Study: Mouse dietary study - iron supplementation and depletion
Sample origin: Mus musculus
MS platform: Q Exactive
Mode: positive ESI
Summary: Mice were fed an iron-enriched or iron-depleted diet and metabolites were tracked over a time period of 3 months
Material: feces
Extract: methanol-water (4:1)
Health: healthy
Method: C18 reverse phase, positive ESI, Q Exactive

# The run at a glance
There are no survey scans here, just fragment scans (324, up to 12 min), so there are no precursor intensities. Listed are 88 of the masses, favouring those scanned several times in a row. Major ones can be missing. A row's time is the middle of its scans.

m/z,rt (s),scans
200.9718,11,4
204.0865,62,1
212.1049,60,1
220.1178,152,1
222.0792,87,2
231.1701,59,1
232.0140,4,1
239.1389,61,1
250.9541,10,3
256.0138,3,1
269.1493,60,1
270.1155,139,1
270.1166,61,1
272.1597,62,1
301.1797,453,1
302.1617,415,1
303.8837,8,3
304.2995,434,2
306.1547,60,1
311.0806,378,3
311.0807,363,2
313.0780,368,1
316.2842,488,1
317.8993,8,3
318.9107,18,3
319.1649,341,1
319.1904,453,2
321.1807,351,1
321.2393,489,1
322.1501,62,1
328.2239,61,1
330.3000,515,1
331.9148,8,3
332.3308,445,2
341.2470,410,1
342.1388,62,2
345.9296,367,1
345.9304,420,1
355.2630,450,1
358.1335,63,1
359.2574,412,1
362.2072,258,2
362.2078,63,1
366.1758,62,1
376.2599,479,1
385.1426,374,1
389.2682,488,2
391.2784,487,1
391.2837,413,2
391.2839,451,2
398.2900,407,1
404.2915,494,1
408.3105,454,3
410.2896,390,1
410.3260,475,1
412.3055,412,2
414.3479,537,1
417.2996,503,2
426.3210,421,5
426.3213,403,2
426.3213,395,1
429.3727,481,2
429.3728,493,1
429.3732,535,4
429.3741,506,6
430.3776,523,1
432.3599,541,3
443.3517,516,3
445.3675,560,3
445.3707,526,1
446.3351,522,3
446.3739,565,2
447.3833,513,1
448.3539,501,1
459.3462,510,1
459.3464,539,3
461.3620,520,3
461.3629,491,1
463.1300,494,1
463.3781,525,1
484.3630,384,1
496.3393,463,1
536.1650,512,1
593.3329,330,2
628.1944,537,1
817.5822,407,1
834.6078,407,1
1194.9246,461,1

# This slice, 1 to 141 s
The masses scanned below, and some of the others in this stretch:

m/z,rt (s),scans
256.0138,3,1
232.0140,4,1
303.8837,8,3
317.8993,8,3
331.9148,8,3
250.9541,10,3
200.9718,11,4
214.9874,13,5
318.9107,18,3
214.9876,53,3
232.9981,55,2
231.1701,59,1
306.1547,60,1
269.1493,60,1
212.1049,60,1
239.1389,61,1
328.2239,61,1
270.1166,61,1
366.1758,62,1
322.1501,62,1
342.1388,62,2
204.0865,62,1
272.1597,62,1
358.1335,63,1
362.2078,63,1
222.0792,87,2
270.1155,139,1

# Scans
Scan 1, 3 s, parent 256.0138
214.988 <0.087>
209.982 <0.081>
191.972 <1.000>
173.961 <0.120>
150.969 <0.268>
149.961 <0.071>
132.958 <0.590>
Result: Likely inorganic or metal-containing ion.

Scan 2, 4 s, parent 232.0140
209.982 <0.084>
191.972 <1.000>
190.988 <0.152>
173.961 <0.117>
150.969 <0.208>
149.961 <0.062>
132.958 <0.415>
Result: Likely inorganic or metal-containing ion.

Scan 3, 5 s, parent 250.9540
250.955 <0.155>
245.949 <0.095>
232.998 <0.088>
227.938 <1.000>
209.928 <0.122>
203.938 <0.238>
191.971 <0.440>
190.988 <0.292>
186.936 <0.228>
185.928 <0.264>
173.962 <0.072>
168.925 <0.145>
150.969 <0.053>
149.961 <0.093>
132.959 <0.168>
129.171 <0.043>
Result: Likely inorganic or metal-containing ion.

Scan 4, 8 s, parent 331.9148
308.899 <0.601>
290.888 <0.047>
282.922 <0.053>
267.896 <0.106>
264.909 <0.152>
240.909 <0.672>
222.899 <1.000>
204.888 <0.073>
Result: Likely inorganic or metal-containing ion.

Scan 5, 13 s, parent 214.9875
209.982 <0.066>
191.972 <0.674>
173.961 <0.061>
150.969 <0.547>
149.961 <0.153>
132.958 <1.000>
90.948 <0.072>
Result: Likely inorganic or metal-containing ion.

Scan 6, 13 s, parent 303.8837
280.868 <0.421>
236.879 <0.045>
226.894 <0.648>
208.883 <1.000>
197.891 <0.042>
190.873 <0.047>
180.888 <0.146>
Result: Likely inorganic or metal-containing ion.

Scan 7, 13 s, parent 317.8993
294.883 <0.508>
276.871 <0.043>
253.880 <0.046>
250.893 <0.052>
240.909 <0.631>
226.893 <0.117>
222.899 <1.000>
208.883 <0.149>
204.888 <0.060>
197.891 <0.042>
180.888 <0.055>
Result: Likely inorganic or metal-containing ion.

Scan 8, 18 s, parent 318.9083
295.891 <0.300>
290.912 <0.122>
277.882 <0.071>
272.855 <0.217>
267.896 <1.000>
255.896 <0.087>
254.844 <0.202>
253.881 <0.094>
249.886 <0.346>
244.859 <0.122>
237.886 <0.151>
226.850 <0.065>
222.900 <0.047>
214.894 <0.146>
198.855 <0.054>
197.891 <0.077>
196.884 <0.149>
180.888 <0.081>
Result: Likely inorganic or metal-containing ion.

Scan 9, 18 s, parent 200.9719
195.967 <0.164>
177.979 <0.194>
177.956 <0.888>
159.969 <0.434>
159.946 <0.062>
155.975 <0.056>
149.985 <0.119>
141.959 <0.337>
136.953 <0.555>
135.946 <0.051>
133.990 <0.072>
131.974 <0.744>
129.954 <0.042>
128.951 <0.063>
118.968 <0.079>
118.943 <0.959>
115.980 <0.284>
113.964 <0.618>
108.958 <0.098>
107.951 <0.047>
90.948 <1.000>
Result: Likely inorganic or metal-containing ion.

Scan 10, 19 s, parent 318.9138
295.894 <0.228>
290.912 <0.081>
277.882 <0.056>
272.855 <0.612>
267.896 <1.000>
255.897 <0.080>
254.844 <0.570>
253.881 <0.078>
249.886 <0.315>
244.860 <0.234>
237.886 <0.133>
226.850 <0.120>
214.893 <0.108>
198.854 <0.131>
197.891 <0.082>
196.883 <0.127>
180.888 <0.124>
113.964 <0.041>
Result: Likely inorganic or metal-containing ion.

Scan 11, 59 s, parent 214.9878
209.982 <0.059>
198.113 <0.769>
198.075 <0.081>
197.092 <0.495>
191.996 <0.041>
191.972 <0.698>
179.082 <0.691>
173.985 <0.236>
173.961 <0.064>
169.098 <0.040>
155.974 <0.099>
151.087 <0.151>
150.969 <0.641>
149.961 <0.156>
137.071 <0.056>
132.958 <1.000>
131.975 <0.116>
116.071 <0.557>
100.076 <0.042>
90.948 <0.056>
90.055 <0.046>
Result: Likely inorganic or metal-containing ion. This scan alone may not settle the call.

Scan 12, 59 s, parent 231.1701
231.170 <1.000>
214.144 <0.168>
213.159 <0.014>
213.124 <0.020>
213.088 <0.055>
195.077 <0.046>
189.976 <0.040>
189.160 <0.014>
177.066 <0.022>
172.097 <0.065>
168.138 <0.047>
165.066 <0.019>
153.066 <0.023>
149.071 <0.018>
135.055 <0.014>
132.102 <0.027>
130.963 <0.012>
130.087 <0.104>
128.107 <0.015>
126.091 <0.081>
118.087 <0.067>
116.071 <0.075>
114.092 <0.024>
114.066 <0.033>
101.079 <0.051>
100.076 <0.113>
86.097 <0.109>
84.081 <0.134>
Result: C11H23N2O3+; most likely C11H22N2O3 as [M+H]+. No structure assigned. Class: Carboxylic acids and derivatives.
Peak formulas, by exact mass:
231.170 C11H23N2O3+ precursor
214.144 C11H20NO3+
213.159 C11H21N2O2+
189.160 C9H21N2O2+
172.097 C8H14NO3+
168.138 C10H18NO+
132.102 C6H14NO2+
130.087 C6H12NO2+
128.107 C7H14NO+
126.091 C7H12NO+
118.087 C5H12NO2+
116.071 C5H10NO2+
114.092 C6H12NO+
100.076 C5H10NO+
86.097 C5H12N+
84.081 C5H10N+
Chance of each structure for C11H22N2O3 [M+H]+:
2-(5-aminopentanoylamino)-4-methylpentanoic acid, CC(C)CC(NC(=O)CCCCN)C(=O)O 0.23
2-[(4-amino-2-methylbutanoyl)amino]-4-methylpentanoic acid, CC(C)CC(NC(=O)C(C)CCN)C(=O)O 0.06
something else 0.71

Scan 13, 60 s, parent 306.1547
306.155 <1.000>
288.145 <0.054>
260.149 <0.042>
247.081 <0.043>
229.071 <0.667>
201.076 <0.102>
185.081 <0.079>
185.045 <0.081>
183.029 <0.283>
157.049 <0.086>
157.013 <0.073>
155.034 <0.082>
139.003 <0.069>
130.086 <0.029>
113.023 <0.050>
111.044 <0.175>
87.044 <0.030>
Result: Best ion formula, uncertain: C13H24NO7+.
Peak formulas, by exact mass:
306.155 C13H24NO7+ precursor
288.145 C13H22NO6+
260.149 C12H22NO5+
229.071 C10H13O6+
201.076 C9H13O5+
185.081 C9H13O4+
157.049 C7H9O4+
157.013 C6H5O5+
155.034 C7H7O4+
130.086 C6H12NO2+
113.023 C5H5O3+
111.044 C6H7O2+
87.044 C4H7O2+

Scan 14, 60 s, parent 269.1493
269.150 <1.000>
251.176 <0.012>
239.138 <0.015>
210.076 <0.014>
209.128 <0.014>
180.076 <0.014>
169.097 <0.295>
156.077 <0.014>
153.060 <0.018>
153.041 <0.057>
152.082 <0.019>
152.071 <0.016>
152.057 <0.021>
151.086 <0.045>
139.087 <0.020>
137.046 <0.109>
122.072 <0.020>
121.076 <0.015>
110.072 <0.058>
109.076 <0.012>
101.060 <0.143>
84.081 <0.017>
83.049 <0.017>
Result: Best ion formula, uncertain: C13H21N2O4+. This spectrum alone may not be enough to confirm it.
Peak formulas, by exact mass:
269.150 C13H21N2O4+ precursor
210.076 C10H12NO4+
209.128 C11H17N2O2+
169.097 C8H13N2O2+
152.071 C8H10NO2+
151.086 C8H11N2O+
139.087 C7H11N2O+
121.076 C7H9N2+
109.076 C6H9N2+
101.060 C5H9O2+
84.081 C5H10N+
83.049 C5H7O+

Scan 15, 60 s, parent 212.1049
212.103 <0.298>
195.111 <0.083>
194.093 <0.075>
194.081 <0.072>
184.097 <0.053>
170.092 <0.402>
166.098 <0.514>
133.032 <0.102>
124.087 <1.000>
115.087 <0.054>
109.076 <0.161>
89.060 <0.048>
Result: C9H14N3O3+; most likely C9H13N3O3 as [M+H]+. No structure assigned. Class: Carboxylic acids and derivatives.
Peak formulas, by exact mass:
212.103 C9H14N3O3+ precursor
194.093 C9H12N3O2+
170.092 C7H12N3O2+
166.098 C8H12N3O+
124.087 C6H10N3+
115.087 C5H11N2O+
109.076 C6H9N2+
89.060 C4H9O2+

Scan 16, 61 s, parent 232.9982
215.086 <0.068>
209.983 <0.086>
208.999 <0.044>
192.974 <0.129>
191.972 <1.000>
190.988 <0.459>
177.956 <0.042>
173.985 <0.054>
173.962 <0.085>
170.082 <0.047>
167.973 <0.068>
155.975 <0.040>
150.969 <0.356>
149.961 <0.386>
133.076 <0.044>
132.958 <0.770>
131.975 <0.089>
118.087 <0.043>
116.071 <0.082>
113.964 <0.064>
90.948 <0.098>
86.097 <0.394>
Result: Likely inorganic or metal-containing ion.

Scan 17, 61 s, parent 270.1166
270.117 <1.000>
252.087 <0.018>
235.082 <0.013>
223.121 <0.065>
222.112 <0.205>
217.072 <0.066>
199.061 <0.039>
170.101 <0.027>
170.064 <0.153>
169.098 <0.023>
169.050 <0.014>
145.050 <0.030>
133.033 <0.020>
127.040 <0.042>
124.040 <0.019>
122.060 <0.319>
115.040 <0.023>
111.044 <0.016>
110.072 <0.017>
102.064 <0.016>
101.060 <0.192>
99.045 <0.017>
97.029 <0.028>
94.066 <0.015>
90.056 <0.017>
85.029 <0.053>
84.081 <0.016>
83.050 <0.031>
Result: Not annotated.

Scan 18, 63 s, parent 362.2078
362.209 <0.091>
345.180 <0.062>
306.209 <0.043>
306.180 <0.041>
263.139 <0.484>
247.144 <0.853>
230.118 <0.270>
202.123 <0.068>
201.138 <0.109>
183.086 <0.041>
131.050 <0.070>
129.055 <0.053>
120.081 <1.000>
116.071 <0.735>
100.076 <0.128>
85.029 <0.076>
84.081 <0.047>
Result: C19H28N3O4+; most likely C19H27N3O4 as [M+H]+. No structure assigned. Class: Carboxylic acids and derivatives.
Peak formulas, by exact mass:
362.209 C19H28N3O4+ precursor
263.139 C14H19N2O3+
247.144 C14H19N2O2+
230.118 C14H16NO2+
202.123 C13H16NO+
201.138 C13H17N2+
131.050 C9H7O+
129.055 C6H9O3+
120.081 C8H10N+
116.071 C5H10NO2+
100.076 C5H10NO+
85.029 C4H5O2+
84.081 C5H10N+
Chance of each structure for C19H27N3O4 [M+H]+:
NCCCCC(=O)NC(Cc1ccccc1)C(=O)N1CCCC1C(=O)O (in silico) 0.17
Val-Phe-Pro, CC(C)C(N)C(=O)NC(Cc1ccccc1)C(=O)N1CCCC1C(=O)O 0.04
something else 0.79

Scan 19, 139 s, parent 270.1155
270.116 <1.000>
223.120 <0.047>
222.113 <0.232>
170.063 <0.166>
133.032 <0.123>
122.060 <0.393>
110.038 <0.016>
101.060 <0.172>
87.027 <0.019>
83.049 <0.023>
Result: C13H20NO3S+ fits the precursor's mass; [M+H]+ of C13H19NO3S. Structure not assigned.
Peak formulas, by exact mass:
270.116 C13H20NO3S+ precursor
223.120 C12H17NO3+•
222.113 C12H16NO3+
170.063 C8H12NOS+
133.032 C5H9O2S+
122.060 C7H8NO+
101.060 C5H9O2+
87.027 C4H7S+
83.049 C5H7O+

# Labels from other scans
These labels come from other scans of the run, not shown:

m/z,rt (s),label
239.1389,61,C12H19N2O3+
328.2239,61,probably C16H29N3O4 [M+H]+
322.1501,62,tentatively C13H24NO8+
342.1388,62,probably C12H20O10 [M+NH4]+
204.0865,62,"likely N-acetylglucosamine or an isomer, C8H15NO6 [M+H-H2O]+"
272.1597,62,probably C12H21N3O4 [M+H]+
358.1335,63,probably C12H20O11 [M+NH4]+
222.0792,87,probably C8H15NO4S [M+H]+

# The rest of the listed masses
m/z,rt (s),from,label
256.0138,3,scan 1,probably an inorganic or metal-containing ion
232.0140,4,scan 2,probably an inorganic or metal-containing ion
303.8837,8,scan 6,probably an inorganic or metal-containing ion
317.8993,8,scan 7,probably an inorganic or metal-containing ion
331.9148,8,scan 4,probably an inorganic or metal-containing ion
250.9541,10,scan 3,probably an inorganic or metal-containing ion
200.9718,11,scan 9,probably an inorganic or metal-containing ion
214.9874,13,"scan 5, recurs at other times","probably an inorganic or metal-containing ion (perhaps background, or a peak's tail)"
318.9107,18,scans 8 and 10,probably an inorganic or metal-containing ion
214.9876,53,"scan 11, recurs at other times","probably an inorganic or metal-containing ion (perhaps background, or a peak's tail)"
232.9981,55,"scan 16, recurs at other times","probably an inorganic or metal-containing ion (perhaps background, or a peak's tail)"
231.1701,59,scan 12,probably C11H22N2O3 [M+H]+
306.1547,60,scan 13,tentatively C13H24NO7+
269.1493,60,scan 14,tentatively C13H21N2O4+
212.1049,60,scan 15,probably C9H13N3O3 [M+H]+
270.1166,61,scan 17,unknown
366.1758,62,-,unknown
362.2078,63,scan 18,probably C19H27N3O4 [M+H]+
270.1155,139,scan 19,probably C13H19NO3S [M+H]+